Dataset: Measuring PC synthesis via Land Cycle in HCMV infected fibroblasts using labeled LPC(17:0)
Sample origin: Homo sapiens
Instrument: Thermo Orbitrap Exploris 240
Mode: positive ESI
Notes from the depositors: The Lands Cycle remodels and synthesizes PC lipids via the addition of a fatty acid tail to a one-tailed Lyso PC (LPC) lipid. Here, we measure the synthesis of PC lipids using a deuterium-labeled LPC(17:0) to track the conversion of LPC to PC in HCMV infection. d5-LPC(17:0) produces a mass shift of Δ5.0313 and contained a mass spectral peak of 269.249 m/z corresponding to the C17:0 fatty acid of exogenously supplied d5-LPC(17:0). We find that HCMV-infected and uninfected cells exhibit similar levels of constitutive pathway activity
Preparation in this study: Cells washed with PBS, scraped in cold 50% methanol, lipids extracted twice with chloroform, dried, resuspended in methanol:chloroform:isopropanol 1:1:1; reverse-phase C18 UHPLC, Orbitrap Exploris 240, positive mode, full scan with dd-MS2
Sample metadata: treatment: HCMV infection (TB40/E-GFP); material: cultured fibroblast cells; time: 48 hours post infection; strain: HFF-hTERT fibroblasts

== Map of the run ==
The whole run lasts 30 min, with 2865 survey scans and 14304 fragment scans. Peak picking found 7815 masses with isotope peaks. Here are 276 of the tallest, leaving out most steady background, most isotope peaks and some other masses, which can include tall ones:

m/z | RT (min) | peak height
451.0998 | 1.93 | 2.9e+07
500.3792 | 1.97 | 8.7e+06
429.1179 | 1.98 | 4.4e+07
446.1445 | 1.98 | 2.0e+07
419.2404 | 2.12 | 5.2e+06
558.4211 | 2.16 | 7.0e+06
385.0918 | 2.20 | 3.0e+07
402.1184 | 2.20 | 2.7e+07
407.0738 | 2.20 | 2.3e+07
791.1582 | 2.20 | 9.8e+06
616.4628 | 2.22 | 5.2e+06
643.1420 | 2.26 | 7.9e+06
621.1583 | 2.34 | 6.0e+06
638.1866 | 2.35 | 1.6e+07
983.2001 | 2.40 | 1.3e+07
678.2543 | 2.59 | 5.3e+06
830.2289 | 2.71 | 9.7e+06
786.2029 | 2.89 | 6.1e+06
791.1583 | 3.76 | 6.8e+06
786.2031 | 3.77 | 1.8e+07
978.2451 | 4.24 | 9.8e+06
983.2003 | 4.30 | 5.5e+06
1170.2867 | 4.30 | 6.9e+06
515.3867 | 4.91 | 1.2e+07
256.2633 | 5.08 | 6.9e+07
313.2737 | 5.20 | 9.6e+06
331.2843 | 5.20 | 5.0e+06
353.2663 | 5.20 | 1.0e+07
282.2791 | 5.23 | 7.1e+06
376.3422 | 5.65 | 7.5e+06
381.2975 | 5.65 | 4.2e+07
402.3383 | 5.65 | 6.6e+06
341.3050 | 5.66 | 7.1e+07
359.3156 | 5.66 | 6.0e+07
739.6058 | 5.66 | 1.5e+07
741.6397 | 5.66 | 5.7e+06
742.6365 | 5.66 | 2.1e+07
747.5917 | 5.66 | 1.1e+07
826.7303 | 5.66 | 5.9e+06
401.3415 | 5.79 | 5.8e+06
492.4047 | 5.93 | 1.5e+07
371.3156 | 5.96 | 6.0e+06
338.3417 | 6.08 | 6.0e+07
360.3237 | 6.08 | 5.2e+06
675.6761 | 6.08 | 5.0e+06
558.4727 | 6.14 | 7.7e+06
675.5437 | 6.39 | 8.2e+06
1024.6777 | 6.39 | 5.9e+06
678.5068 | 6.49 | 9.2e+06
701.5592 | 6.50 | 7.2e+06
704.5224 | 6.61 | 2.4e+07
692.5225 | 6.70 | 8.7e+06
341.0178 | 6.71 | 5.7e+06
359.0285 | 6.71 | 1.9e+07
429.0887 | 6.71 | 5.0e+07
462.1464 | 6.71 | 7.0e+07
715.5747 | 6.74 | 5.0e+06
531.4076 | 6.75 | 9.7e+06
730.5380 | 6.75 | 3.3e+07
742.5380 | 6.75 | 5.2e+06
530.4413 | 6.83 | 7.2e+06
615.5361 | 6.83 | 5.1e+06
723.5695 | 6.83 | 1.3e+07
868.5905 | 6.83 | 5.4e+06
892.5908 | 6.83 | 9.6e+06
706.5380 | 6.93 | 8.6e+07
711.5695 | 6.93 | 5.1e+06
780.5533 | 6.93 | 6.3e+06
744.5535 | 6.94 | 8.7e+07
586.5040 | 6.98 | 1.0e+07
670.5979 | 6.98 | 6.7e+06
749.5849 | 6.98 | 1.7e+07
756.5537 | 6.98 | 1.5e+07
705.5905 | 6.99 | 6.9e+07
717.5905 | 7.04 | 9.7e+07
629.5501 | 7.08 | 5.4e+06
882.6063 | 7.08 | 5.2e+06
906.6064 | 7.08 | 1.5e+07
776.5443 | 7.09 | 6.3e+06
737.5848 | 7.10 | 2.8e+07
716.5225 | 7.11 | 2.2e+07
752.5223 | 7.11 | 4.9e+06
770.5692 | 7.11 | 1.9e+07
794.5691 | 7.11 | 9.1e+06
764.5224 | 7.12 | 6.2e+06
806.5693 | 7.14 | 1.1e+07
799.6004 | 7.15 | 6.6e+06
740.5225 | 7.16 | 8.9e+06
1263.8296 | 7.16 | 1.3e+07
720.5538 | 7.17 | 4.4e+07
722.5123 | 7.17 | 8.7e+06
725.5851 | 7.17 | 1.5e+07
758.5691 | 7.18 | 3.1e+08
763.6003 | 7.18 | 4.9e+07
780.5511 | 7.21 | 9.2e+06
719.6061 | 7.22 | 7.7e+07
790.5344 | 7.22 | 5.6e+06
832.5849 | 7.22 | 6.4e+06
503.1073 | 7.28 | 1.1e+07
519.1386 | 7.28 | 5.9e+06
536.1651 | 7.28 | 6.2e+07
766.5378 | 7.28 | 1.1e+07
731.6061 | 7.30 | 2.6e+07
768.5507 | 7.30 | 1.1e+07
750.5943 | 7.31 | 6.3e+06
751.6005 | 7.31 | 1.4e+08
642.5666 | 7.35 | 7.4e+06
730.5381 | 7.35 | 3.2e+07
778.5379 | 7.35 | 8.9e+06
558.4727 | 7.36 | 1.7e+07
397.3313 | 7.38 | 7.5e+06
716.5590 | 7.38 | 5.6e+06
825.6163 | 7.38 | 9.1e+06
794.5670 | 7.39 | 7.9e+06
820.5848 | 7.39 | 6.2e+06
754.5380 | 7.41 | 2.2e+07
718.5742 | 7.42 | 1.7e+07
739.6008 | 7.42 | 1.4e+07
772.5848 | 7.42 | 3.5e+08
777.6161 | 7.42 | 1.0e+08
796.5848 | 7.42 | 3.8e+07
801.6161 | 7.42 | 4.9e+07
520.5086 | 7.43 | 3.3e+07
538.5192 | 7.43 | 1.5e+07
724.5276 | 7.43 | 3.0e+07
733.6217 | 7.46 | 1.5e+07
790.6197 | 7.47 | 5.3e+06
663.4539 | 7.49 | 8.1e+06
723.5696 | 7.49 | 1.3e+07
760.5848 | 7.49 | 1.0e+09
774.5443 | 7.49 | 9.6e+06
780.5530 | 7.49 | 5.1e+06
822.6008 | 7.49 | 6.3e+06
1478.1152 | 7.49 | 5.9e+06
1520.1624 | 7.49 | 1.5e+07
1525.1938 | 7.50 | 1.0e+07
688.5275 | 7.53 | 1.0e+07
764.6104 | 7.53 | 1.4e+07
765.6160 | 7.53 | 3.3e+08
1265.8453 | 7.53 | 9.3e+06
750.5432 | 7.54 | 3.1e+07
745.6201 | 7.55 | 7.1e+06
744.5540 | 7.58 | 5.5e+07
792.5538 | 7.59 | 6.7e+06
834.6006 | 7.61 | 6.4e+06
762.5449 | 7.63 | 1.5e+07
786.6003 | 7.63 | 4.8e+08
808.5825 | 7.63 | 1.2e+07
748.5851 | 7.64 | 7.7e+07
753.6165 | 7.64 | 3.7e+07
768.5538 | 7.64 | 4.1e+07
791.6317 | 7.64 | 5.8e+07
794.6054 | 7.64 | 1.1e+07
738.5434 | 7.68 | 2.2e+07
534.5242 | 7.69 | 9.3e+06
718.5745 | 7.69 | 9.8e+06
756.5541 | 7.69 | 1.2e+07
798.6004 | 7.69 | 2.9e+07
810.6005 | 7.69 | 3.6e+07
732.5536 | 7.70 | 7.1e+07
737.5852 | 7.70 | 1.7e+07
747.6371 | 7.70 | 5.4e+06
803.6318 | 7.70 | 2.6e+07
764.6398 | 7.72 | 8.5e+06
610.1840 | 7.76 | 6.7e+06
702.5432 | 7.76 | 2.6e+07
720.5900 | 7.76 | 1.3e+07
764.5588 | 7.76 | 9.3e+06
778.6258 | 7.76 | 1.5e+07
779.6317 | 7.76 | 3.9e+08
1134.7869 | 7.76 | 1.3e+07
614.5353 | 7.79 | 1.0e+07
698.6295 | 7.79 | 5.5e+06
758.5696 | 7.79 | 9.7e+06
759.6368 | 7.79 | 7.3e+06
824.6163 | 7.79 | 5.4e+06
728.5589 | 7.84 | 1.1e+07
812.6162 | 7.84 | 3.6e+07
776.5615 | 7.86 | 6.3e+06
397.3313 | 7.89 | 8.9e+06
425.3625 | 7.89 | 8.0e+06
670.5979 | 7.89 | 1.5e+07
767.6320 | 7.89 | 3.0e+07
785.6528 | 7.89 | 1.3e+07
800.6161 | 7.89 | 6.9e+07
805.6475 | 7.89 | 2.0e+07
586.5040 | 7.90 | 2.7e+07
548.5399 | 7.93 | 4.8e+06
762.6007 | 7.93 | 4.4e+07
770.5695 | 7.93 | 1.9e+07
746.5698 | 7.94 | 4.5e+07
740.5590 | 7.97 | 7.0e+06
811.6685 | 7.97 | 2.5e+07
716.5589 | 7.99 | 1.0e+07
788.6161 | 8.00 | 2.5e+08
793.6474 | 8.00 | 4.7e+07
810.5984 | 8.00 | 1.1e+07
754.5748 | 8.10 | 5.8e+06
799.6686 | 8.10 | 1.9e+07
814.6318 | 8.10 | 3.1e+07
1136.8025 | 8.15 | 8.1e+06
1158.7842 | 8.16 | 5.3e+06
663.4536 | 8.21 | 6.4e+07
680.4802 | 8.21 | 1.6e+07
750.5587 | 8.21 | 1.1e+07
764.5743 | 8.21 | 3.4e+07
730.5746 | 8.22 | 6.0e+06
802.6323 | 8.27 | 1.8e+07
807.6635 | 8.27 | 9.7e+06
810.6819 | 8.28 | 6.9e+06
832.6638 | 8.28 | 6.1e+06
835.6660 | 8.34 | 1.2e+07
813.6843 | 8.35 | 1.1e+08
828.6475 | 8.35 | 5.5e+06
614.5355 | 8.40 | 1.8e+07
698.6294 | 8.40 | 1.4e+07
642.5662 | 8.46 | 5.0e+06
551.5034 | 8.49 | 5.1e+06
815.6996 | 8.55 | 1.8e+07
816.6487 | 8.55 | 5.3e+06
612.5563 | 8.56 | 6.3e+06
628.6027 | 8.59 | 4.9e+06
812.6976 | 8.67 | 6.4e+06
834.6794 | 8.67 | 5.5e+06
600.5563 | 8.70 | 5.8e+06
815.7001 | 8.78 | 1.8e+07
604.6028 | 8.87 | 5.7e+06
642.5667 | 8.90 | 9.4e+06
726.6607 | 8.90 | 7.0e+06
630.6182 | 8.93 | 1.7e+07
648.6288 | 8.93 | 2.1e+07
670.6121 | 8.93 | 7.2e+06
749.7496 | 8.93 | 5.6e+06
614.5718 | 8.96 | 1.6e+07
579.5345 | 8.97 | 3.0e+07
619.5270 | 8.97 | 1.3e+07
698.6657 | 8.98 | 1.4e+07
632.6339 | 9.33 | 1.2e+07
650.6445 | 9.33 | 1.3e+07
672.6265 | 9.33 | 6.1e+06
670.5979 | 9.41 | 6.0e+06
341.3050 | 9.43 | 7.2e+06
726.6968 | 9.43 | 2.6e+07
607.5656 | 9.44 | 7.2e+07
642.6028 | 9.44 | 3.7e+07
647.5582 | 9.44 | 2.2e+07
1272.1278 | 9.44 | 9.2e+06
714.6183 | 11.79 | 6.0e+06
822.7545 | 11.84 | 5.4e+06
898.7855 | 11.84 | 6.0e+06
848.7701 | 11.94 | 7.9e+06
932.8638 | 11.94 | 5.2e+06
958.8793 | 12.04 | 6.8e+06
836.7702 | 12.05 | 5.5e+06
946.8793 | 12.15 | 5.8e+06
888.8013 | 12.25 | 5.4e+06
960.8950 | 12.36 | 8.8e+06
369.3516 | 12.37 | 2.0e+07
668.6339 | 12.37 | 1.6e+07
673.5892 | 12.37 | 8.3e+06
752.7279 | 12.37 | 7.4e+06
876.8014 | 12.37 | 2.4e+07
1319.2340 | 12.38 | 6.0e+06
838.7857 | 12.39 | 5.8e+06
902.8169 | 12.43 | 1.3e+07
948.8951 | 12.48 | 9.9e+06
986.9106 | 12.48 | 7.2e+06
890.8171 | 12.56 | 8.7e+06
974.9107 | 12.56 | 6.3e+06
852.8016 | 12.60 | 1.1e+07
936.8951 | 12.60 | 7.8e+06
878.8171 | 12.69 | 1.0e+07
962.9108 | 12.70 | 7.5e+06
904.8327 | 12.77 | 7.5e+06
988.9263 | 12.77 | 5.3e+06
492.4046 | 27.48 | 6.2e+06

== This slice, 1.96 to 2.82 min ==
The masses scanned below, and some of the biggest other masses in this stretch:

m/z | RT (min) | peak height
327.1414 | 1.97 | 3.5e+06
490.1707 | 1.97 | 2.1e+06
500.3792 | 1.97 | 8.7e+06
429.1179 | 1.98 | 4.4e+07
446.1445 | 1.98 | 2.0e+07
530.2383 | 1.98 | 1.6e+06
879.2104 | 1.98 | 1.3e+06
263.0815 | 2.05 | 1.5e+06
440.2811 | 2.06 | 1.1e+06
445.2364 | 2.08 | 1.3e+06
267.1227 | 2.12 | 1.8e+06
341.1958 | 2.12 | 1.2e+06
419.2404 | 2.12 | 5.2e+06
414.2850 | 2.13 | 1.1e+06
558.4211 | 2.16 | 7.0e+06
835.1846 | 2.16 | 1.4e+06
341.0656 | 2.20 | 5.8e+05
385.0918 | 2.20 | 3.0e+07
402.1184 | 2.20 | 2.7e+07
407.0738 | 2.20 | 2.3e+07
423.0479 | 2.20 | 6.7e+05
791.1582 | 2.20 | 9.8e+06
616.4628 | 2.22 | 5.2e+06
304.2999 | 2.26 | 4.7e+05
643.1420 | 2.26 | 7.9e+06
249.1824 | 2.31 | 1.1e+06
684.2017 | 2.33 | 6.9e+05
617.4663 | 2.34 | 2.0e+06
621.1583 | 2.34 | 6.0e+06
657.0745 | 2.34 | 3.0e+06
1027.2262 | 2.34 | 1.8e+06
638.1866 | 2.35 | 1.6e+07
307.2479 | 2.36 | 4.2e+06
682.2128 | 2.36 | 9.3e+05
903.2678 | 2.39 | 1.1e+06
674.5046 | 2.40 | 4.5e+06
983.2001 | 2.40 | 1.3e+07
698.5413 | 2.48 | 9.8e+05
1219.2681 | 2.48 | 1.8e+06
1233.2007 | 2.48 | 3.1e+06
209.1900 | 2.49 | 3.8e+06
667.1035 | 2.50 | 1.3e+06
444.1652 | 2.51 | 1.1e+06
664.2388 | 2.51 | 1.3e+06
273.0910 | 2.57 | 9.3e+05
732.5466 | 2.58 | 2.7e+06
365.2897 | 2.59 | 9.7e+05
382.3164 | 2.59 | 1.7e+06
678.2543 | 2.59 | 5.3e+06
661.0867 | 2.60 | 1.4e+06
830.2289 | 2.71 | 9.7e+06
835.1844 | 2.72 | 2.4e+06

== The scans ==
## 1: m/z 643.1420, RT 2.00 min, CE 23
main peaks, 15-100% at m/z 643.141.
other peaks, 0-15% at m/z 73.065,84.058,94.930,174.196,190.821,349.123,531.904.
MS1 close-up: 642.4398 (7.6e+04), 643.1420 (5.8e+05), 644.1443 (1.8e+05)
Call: No confident formula. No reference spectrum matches.

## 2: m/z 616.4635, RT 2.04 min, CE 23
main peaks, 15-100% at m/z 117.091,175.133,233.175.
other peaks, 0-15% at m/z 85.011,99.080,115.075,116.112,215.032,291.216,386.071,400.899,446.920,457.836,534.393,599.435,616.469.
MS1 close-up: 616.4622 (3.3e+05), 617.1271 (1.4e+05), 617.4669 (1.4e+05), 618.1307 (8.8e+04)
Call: [M+NH4]+ of C30H62O11: PPG (10), CC(O)COC(C)COC(C)COC(C)COC(C)COC(C)COC(C)COC(C)COC(C)COC(C)CO, or an isomer much like it. Likely class: Organooxygen compounds.
Annotated peaks:
616.469 = precursor
599.435 = C30H63O11+ (NH3 lost)
291.216 = C15H31O5+
233.175 = C12H25O4+
175.133 = C9H19O3+
117.091 = C6H13O2+
115.075 = C6H11O2+
99.080 = C6H11O+
Structure candidates for C30H62O11 [M+NH4]+, most likely first:
PPG (10), CC(O)COC(C)COC(C)COC(C)COC(C)COC(C)COC(C)COC(C)COC(C)COC(C)CO 46%
CC(O)COC(C)COC(C)COC(C)COC(C)COCC(C)OCC(C)OCC(C)OCC(C)OCC(C)O 10%
none of these 44%

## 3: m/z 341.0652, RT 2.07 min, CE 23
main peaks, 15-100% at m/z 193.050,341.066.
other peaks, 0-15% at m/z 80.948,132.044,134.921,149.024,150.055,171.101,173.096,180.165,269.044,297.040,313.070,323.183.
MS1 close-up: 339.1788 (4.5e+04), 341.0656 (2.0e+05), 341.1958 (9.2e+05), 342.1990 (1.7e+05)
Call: Composition C18H13O7+; not identified further.
Annotated peaks:
341.066 = precursor
297.040 = C16H9O6+ (C2H4O lost)
269.044 = C15H9O5+ (C3H4O2 lost)
193.050 = C10H9O4+ (C8H4O3 lost)
149.024 = C8H5O3+ (C10H8O4 lost)
Structure candidates for C18H14O8 [M+H-H2O]+, most likely first:
O=C(O)c1ccccc1C(=O)OCCOC(=O)c1ccccc1C(=O)O 35%
none of these 65%

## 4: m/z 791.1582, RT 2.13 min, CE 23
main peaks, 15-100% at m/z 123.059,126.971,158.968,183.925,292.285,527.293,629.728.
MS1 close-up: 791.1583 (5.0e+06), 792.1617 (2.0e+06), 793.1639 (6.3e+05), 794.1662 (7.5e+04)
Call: Tentative composition C40H32NaO16+. Another ion of the same compound would help confirm this. Some main peaks are unassigned, so the spectrum may be mixed.

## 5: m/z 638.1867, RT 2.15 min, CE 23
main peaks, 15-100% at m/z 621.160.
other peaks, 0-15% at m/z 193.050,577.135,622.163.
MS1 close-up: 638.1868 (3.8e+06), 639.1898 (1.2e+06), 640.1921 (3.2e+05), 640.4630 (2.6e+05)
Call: Tentative composition C32H32NO13+.
Annotated peaks:
621.160 = C32H29O13+ (NH3 lost)

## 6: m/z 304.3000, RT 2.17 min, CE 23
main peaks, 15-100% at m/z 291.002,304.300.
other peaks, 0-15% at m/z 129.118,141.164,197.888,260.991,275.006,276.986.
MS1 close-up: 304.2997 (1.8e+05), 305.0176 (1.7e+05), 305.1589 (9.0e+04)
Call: Tentative composition C21H38N+.

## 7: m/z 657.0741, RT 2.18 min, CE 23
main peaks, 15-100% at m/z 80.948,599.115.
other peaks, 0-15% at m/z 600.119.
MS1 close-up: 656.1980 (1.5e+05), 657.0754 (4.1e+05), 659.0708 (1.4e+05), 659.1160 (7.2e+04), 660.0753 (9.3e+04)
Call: Likely inorganic or metal-containing ion. A better scan would help confirm this.

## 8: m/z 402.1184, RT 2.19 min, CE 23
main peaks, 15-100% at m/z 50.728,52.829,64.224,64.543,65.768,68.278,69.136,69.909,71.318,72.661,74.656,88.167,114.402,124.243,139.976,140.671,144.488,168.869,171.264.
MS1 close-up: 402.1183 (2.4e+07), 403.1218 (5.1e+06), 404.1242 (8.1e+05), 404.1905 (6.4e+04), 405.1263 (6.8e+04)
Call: Tentative composition C20H20NO8+. Another ion of the same compound would help confirm this. Some main peaks are unassigned, so the spectrum may be mixed.

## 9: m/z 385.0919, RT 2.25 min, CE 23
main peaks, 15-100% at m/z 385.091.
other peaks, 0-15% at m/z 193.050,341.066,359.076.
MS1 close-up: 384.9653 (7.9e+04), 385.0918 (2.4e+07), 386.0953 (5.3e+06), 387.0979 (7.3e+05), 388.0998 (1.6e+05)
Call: Tentatively O=C1OCCOC(=O)c2ccc(cc2)C(=O)OCCOC(=O)c2ccc1cc2 (C20H16O8, [M+H]+).
Annotated peaks:
385.091 = precursor
359.076 = C18H15O8+ (C2H2 lost)
341.066 = C18H13O7+ (C2H4O lost)
193.050 = C10H9O4+ (C10H8O4 lost)
Structure candidates for C20H16O8 [M+H]+, most likely first:
O=C1OCCOC(=O)c2ccc(cc2)C(=O)OCCOC(=O)c2ccc1cc2 63%
O=C1OCCOC(=O)c2cccc(c2)C(=O)OCCOC(=O)c2cccc1c2 5%
none of these 32%

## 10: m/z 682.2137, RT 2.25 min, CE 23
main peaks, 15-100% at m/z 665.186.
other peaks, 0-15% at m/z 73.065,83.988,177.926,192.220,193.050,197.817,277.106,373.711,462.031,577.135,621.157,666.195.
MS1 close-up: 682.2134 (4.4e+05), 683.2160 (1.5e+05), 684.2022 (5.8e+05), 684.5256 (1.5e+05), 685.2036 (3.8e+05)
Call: Precursor loses NH3 to 665.186. No confident formula. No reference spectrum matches.

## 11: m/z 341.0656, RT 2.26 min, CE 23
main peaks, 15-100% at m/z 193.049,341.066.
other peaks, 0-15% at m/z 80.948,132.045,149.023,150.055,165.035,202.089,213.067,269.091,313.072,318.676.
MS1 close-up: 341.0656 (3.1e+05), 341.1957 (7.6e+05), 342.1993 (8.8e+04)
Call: Appears at about the same time as scan 9, which has this ion among its fragments, so it may be a piece formed before the scan. Without that clue: Tentative composition C18H13O7+. A better scan would help confirm this. The spectrum may be mixed.
Annotated peaks:
341.066 = precursor
193.049 = C10H9O4+ (C8H4O3 lost)
149.023 = C8H5O3+ (C10H8O4 lost)
Structure candidates for C18H14O8 [M+H-H2O]+, most likely first:
O=C(O)c1ccccc1C(=O)OCCOC(=O)c1ccccc1C(=O)O 13%
none of these 87%

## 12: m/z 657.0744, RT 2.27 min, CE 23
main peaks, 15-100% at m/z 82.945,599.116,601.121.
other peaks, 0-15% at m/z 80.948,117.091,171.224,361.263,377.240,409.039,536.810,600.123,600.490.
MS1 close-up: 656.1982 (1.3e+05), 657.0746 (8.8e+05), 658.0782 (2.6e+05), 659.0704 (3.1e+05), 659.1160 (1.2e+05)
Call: Likely inorganic or metal-containing ion. A better scan would help confirm this.

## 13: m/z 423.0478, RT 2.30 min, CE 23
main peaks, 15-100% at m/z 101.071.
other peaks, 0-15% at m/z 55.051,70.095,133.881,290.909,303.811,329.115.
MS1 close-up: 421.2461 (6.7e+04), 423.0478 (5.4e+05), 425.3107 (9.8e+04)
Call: Comes out with scan 9, and the two masses fit one molecule, C20H16O8, as [M+H]+ there and [M+K]+ here. The ion is then C20H16KO8+.

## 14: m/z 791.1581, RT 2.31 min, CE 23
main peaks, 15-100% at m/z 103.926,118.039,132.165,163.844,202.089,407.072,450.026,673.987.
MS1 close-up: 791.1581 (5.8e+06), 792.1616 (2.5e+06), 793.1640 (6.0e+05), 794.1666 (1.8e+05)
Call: Comes out with scan 9, and together they fit one molecule, C20H16O8, as [M+H]+ there and [2M+Na]+ here. So this ion is probably C40H32NaO16+.

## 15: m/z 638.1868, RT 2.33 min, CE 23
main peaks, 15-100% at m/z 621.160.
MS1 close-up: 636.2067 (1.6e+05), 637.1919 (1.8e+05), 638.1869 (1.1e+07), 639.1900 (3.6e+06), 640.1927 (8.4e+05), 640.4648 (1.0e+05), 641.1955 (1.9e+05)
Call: Tentative composition C32H32NO13+.
Annotated peaks:
621.160 = C32H29O13+ (NH3 lost)

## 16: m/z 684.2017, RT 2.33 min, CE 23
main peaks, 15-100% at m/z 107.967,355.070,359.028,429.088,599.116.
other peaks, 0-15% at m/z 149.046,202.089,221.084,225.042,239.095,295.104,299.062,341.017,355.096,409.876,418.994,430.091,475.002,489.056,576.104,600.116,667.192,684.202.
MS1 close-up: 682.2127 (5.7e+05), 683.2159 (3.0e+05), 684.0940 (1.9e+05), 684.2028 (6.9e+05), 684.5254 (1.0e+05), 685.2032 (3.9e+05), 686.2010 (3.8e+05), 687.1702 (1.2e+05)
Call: Likely siloxane background ion.

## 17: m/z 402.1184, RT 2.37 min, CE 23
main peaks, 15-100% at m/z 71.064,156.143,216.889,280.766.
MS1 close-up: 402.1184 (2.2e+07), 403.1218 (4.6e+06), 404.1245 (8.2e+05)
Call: Tentative composition C20H20NO8+. Another ion of the same compound would help confirm this. Some main peaks are unassigned, so the spectrum may be mixed.

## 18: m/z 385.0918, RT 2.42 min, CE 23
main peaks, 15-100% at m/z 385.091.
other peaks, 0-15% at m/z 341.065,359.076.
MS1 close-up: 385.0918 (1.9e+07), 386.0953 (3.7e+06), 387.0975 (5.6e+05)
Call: Tentatively O=C1OCCOC(=O)c2ccc(cc2)C(=O)OCCOC(=O)c2ccc1cc2 (C20H16O8, [M+H]+).
Annotated peaks:
385.091 = precursor
359.076 = C18H15O8+ (C2H2 lost)
341.065 = C18H13O7+ (C2H4O lost)
Structure candidates for C20H16O8 [M+H]+, most likely first:
O=C1OCCOC(=O)c2ccc(cc2)C(=O)OCCOC(=O)c2ccc1cc2 62%
O=C1OCCOC(=O)c2cccc(c2)C(=O)OCCOC(=O)c2cccc1c2 5%
none of these 33%

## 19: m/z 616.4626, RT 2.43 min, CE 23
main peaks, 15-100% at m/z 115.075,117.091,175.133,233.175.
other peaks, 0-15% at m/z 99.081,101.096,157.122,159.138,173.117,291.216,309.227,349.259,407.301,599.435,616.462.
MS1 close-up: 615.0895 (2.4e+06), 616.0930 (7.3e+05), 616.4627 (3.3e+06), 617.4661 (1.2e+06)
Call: [M+NH4]+ of C30H62O11: PPG (10), CC(O)COC(C)COC(C)COC(C)COC(C)COC(C)COC(C)COC(C)COC(C)COC(C)CO, or an isomer much like it. Likely class: Organooxygen compounds.
Annotated peaks:
616.462 = precursor
599.435 = C30H63O11+ (NH3 lost)
291.216 = C15H31O5+
233.175 = C12H25O4+
175.133 = C9H19O3+
117.091 = C6H13O2+
115.075 = C6H11O2+
101.096 = C6H13O+
99.081 = C6H11O+
Structure candidates for C30H62O11 [M+NH4]+, most likely first:
PPG (10), CC(O)COC(C)COC(C)COC(C)COC(C)COC(C)COC(C)COC(C)COC(C)COC(C)CO 48%
CC(O)COC(C)COC(C)COC(C)COC(C)COCC(C)OCC(C)OCC(C)OCC(C)OCC(C)O 10%
none of these 42%

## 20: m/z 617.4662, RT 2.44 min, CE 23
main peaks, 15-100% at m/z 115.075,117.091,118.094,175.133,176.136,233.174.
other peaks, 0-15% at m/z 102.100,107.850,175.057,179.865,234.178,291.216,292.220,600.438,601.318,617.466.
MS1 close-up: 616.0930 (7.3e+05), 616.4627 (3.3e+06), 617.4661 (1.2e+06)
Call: Likely PPG (10), CC(O)COC(C)COC(C)COC(C)COC(C)COC(C)COC(C)COC(C)COC(C)COC(C)CO or a close isomer (C30H62O11, [M+NH4]+). Likely class: Organooxygen compounds. What was isolated is the M+1 isotope of that ion.

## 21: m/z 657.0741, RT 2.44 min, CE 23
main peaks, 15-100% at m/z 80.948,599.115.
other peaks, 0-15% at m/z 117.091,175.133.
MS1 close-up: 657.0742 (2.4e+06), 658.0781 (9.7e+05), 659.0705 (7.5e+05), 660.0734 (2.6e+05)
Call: Likely inorganic or metal-containing ion. A better scan would help confirm this.

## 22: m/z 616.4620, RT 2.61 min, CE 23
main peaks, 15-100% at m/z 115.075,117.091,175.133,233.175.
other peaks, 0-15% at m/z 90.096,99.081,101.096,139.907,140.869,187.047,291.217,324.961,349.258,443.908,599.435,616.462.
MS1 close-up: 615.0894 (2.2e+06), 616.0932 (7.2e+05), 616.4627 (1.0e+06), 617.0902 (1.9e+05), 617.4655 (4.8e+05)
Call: [M+NH4]+ of C30H62O11: PPG (10), CC(O)COC(C)COC(C)COC(C)COC(C)COC(C)COC(C)COC(C)COC(C)COC(C)CO, or an isomer much like it. Likely class: Organooxygen compounds.
Annotated peaks:
616.462 = precursor
599.435 = C30H63O11+ (NH3 lost)
291.217 = C15H31O5+
233.175 = C12H25O4+
175.133 = C9H19O3+
117.091 = C6H13O2+
115.075 = C6H11O2+
101.096 = C6H13O+
99.081 = C6H11O+
Structure candidates for C30H62O11 [M+NH4]+, most likely first:
PPG (10), CC(O)COC(C)COC(C)COC(C)COC(C)COC(C)COC(C)COC(C)COC(C)COC(C)CO 47%
CC(O)COC(C)COC(C)COC(C)COC(C)COCC(C)OCC(C)OCC(C)OCC(C)OCC(C)O 10%
none of these 43%

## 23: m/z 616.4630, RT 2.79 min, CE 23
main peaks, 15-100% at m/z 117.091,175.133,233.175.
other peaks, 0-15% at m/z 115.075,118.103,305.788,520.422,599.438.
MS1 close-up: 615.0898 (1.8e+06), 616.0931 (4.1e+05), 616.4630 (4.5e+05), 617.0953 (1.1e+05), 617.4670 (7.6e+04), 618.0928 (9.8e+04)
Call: [M+NH4]+ of C30H62O11: PPG (10), CC(O)COC(C)COC(C)COC(C)COC(C)COC(C)COC(C)COC(C)COC(C)COC(C)CO, or an isomer much like it. Likely class: Organooxygen compounds.
Annotated peaks:
520.422 = C28H58NO7+
233.175 = C12H25O4+
175.133 = C9H19O3+
117.091 = C6H13O2+
115.075 = C6H11O2+
Structure candidates for C30H62O11 [M+NH4]+, most likely first:
PPG (10), CC(O)COC(C)COC(C)COC(C)COC(C)COC(C)COC(C)COC(C)COC(C)COC(C)CO 47%
CC(O)COC(C)COC(C)COC(C)COC(C)COCC(C)OCC(C)OCC(C)OCC(C)OCC(C)O 10%
none of these 43%

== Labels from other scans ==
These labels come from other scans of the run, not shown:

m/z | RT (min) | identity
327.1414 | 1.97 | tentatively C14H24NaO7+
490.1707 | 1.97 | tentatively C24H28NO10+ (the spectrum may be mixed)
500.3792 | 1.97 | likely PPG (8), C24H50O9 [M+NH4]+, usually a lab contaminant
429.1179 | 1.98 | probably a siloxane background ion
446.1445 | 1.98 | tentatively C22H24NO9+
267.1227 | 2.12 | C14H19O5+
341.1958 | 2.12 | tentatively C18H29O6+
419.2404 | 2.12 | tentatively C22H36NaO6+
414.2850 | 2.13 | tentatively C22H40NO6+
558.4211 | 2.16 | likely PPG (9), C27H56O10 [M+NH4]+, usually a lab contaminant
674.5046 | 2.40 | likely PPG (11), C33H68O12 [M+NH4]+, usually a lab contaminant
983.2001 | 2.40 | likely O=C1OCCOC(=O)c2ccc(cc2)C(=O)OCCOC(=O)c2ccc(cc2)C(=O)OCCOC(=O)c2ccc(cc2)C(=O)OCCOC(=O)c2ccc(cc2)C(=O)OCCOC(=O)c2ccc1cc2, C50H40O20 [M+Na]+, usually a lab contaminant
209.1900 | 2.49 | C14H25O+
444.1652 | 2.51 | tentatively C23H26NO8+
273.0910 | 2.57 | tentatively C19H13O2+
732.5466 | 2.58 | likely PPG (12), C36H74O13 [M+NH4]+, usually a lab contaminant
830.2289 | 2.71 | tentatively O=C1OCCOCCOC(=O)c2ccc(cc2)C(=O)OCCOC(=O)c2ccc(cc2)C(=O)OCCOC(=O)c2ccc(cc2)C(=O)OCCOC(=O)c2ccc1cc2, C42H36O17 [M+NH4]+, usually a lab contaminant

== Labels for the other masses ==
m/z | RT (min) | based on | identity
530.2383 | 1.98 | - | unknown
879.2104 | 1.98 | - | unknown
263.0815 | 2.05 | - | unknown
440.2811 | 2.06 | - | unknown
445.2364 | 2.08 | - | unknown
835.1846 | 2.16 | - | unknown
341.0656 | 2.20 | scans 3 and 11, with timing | C18H13O7+, probably an in-source fragment of the molecule that gives 385.0918 (C20H16O8), usually a lab contaminant
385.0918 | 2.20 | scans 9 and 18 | tentatively O=C1OCCOC(=O)c2ccc(cc2)C(=O)OCCOC(=O)c2ccc1cc2, C20H16O8 [M+H]+, usually a lab contaminant
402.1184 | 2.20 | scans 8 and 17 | tentatively C20H20NO8+ (the spectrum may be mixed)
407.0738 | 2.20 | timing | probably [M+Na]+ of the molecule that gives 385.0918 (C20H16O8), usually a lab contaminant
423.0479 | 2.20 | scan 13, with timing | probably [M+K]+ of the molecule that gives 385.0918 (C20H16O8), usually a lab contaminant
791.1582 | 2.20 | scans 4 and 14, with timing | probably [2M+Na]+ of the molecule that gives 385.0918 (C20H16O8), usually a lab contaminant
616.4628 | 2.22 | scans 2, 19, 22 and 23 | PPG (10) or an isomer, C30H62O11 [M+NH4]+, usually a lab contaminant
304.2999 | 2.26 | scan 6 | tentatively C21H38N+
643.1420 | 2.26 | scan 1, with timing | probably [M+Na]+ of the molecule that gives 638.1866 (tentatively C32H28O13)
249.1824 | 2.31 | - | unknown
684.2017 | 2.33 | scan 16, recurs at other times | probably a siloxane background ion (perhaps background, or a peak's tail)
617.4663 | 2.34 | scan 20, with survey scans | probably an isotope peak of 616.4628
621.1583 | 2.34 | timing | probably [M+H]+ of the molecule that gives 638.1866 (tentatively C32H28O13)
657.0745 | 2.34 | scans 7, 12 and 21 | probably an inorganic or metal-containing ion
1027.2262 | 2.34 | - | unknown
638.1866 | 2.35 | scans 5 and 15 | tentatively C32H32NO13+, which with 621.1583 and 643.1420 fits [M+NH4]+ of C32H28O13
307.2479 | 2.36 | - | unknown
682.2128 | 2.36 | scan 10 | unknown
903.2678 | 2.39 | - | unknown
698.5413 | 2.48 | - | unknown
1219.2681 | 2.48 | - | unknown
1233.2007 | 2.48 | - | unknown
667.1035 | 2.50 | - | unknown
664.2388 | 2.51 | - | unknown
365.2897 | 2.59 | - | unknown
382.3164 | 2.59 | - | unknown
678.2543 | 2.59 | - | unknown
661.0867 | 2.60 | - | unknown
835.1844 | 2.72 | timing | probably [M+Na]+ of the molecule that gives 830.2289 (C42H36O17), usually a lab contaminant

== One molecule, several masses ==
- At 2.20 min, 5 masses probably come from one molecule, tentatively O=C1OCCOC(=O)c2ccc(cc2)C(=O)OCCOC(=O)c2ccc1cc2 (C20H16O8), usually a lab contaminant: 385.0918 [M+H]+, 407.0738 [M+Na]+, 423.0479 [M+K]+, 791.1582 [2M+Na]+ and 341.0656 fragment.
- At 2.35 min, 3 masses probably come from one molecule, C32H28O13: 638.1866 [M+NH4]+, 621.1583 [M+H]+ and 643.1420 [M+Na]+.
- At 2.71 min, 2 masses probably come from one molecule, tentatively O=C1OCCOCCOC(=O)c2ccc(cc2)C(=O)OCCOC(=O)c2ccc(cc2)C(=O)OCCOC(=O)c2ccc(cc2)C(=O)OCCOC(=O)c2ccc1cc2 (C42H36O17), usually a lab contaminant: 830.2289 [M+NH4]+ and 835.1844 [M+Na]+.